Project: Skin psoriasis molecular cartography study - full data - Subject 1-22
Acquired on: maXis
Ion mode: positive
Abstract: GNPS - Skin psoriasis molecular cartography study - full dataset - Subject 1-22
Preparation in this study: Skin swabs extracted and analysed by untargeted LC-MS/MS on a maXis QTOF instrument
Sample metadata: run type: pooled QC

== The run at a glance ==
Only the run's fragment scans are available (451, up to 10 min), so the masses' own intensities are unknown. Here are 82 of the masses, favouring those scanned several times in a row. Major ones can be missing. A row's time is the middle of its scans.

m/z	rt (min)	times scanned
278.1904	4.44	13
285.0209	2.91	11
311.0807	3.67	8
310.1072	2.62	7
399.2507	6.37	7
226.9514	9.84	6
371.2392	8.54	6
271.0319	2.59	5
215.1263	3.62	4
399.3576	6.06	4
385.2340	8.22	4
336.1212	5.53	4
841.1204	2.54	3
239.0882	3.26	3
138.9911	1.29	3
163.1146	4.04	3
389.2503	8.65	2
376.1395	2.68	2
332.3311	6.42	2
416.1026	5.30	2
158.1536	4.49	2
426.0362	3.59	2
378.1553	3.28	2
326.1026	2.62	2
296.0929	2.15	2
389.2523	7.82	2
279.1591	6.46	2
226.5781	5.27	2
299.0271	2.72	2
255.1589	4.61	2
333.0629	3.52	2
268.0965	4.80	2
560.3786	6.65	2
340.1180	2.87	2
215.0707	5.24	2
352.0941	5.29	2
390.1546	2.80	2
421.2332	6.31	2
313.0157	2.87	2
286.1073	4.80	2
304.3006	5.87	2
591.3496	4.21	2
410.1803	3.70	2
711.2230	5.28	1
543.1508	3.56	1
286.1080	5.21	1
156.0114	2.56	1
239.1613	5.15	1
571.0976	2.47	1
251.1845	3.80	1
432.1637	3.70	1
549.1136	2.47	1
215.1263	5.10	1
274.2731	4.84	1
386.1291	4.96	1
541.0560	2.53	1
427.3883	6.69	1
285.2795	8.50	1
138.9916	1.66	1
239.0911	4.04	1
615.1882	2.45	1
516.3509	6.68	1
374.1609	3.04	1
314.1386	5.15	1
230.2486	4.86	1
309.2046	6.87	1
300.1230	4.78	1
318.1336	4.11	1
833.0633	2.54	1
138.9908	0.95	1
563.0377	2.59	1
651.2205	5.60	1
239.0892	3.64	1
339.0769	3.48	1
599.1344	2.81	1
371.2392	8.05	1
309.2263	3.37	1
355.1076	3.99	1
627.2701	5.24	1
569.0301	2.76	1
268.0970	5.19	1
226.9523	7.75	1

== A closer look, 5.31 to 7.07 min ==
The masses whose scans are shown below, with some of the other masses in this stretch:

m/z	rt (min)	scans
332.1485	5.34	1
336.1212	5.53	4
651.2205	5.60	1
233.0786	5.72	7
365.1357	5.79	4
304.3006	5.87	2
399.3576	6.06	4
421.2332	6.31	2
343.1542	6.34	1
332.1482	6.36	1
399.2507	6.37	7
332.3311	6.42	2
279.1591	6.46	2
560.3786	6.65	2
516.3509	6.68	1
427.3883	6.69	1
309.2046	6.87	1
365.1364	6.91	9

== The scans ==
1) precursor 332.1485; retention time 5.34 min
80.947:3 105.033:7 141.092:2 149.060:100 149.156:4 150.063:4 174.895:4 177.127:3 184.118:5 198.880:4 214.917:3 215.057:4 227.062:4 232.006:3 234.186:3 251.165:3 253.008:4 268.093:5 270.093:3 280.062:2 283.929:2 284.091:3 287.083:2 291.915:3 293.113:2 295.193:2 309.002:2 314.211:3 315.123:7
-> The ion is C18H22NO5+. This scan alone may not settle the call. Estimated probability 0.93.
Peak formulas, by exact mass: 315.123 C18H19O5+; 149.060 C9H9O2+; 105.033 C7H5O+

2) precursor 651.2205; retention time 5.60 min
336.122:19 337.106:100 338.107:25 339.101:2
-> [2M+Na]+ of C18H18O5, probably Diethylene glycol dibenzoate, O=C(OCCOCCOC(=O)c1ccccc1)c1ccccc1. This ion alone may not settle the call. Estimated probability 0.80.
Peak formulas, by exact mass: 336.122 C17H20O7+•

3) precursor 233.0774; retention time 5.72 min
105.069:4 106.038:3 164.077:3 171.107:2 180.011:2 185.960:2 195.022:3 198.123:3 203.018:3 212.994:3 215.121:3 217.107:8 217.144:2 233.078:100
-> Ion formula probably C11H14NaO4+. This scan alone may not settle the call.

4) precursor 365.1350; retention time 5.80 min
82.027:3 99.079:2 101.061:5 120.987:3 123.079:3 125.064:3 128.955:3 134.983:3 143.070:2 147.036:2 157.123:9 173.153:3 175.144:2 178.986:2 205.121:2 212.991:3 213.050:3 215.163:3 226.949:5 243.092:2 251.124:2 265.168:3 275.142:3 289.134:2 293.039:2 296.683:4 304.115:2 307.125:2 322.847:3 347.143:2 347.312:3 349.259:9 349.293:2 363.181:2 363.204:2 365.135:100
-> Small ions: 157.123 C9H17O2+, 101.061 C5H9O2+.

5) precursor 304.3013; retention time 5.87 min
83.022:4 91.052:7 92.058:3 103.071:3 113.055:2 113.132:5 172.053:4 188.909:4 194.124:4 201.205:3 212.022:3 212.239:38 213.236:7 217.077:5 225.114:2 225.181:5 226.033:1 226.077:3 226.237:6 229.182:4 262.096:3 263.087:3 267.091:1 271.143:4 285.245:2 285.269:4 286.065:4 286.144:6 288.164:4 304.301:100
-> Ion formula probably C21H38N+.

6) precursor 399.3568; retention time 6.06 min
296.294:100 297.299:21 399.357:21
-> Tentatively pendecamaine, CCCCCCCCCCCCCCCC(=O)NCCC[N+](C)(C)CC(=O)[O-] or a related isomer (C23H46N2O3, [M+H]+). Estimated probability 0.60.
Peak formulas, by exact mass: 399.357 C23H47N2O3+ (precursor); 296.294 C19H38NO+

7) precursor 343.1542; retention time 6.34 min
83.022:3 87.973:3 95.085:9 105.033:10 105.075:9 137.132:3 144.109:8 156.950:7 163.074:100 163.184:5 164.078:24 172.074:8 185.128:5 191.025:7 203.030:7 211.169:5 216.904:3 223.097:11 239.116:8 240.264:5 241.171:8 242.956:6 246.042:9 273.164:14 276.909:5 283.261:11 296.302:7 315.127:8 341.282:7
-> Tentatively Di(propylene glycol) dibenzoate, CC(COCC(C)OC(=O)c1ccccc1)OC(=O)c1ccccc1 (C20H22O5, [M+H]+). Estimated probability 0.62.
Peak formulas, by exact mass: 223.097 C12H15O4+; 163.074 C10H11O2+; 105.033 C7H5O+; 95.085 C7H11+
Chance of each structure for C20H22O5 [M+H]+: Di(propylene glycol) dibenzoate, CC(COCC(C)OC(=O)c1ccccc1)OC(=O)c1ccccc1 (0.62); 2-(2-benzoyloxypropoxy)propyl benzoate, CC(COC(=O)c1ccccc1)OCC(C)OC(=O)c1ccccc1 (0.03); none of these (0.35)

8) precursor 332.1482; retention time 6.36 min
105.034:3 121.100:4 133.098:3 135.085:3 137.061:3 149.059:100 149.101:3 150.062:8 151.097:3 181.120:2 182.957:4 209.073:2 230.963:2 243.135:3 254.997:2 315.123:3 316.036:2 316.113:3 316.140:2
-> Ion formula probably C18H22NO5+. This scan alone may not settle the call. Estimated probability 0.74.
Peak formulas, by exact mass: 149.059 C9H9O2+
Chance of each structure for C18H18O5 [M+NH4]+: Diethylene glycol dibenzoate, O=C(OCCOCCOC(=O)c1ccccc1)c1ccccc1 (0.24); none of these (0.76)

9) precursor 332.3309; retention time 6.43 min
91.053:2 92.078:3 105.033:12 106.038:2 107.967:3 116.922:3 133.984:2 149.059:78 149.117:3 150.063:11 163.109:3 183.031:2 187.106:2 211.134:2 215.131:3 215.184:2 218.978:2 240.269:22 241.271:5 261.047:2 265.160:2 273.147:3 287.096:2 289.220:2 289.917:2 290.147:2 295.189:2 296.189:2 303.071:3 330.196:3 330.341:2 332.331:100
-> Ion formula probably C23H42N+.

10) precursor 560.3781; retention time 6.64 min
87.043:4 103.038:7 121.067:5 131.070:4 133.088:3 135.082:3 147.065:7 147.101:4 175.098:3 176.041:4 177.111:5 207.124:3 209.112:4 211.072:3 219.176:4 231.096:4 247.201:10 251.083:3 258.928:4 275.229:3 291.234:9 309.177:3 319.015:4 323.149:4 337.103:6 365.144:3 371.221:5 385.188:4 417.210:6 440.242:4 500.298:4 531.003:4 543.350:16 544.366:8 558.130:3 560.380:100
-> Losses from the precursor: NH3 to 543.350. Small ions: 135.082 C9H11O+, 103.038 C4H7O3+, 87.043 C4H7O2+.

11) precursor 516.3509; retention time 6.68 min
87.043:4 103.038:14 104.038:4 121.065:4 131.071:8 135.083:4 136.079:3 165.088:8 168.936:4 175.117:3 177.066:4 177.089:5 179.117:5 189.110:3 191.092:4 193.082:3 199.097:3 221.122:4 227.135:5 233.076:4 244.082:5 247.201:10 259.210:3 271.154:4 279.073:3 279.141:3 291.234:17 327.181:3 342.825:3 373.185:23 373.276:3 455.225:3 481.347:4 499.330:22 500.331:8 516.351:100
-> Small ions: 103.038 C4H7O3+.

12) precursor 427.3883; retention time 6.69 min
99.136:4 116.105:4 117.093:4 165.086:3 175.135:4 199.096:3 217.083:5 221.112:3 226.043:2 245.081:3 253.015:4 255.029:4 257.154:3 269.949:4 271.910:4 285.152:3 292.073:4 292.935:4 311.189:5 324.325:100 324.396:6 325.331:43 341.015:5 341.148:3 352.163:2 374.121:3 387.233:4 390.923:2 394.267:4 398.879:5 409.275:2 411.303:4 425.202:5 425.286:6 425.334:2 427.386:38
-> Tentatively carboxymethyl-dimethyl-[3-(octadecanoylamino)propyl]azanium, CCCCCCCCCCCCCCCCCC(=O)NCCC[N+](C)(C)CC(=O)[O-] or a related isomer (C25H50N2O3, [M+H]+). This scan alone may not settle the call. Estimated probability 0.55.
Peak formulas, by exact mass: 427.386 C25H51N2O3+ (precursor); 324.325 C21H42NO+

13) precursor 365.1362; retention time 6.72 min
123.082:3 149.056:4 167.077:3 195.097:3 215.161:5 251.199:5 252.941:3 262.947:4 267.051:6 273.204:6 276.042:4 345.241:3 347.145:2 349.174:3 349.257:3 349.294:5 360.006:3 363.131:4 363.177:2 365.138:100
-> Ion formula probably C20H22NaO5+. This ion alone may not settle the call.

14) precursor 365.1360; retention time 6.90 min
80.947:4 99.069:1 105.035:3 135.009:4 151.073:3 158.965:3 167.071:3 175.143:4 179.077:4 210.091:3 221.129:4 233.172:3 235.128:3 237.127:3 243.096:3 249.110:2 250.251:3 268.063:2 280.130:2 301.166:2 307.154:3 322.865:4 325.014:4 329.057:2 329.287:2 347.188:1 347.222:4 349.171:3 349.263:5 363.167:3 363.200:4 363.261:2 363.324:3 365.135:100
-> Ion formula probably C20H22NaO5+.

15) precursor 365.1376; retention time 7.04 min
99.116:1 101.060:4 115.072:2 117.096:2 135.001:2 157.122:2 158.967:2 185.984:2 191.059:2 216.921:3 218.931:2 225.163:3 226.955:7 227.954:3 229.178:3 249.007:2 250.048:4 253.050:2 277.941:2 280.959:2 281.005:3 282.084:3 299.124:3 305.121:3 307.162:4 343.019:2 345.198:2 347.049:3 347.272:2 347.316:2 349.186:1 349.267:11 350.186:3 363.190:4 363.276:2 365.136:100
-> Small ions: 101.060 C5H9O2+, 99.116 C7H15+.

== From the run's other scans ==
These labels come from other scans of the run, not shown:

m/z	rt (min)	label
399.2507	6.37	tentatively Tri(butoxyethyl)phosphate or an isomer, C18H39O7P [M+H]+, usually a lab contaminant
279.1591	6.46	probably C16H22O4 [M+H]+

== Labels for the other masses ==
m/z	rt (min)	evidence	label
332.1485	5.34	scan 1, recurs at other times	probably C18H22NO5+ (perhaps background, or a peak's tail)
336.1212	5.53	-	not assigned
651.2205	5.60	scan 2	likely Diethylene glycol dibenzoate, C18H18O5 [2M+Na]+, usually a lab contaminant
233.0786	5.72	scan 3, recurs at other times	tentatively C11H14NaO4+ (perhaps background, or a peak's tail)
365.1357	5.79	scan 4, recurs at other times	not assigned (perhaps background, or a peak's tail)
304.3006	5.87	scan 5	tentatively C21H38N+
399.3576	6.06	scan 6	tentatively pendecamaine or an isomer, C23H46N2O3 [M+H]+, usually a lab contaminant
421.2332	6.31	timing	probably [M+Na]+ of the molecule that gives 399.2507 (tentatively Tri(butoxyethyl)phosphate or an isomer), usually a lab contaminant
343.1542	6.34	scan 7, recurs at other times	tentatively Di(propylene glycol) dibenzoate, C20H22O5 [M+H]+, usually a lab contaminant (perhaps background, or a peak's tail)
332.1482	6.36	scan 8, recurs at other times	tentatively C18H22NO5+ (perhaps background, or a peak's tail)
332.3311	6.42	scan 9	tentatively C23H42N+
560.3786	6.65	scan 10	not assigned
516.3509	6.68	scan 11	not assigned
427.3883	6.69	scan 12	tentatively carboxymethyl-dimethyl-[3-(octadecanoylamino)propyl]azanium or an isomer, C25H50N2O3 [M+H]+, usually a lab contaminant
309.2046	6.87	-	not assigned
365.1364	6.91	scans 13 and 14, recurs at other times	tentatively C20H22NaO5+ (perhaps background, or a peak's tail)

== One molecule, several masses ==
- At 6.37 min, 2 masses probably come from one molecule, tentatively Tri(butoxyethyl)phosphate or an isomer (C18H39O7P), usually a lab contaminant: 399.2507 [M+H]+ and 421.2332 [M+Na]+.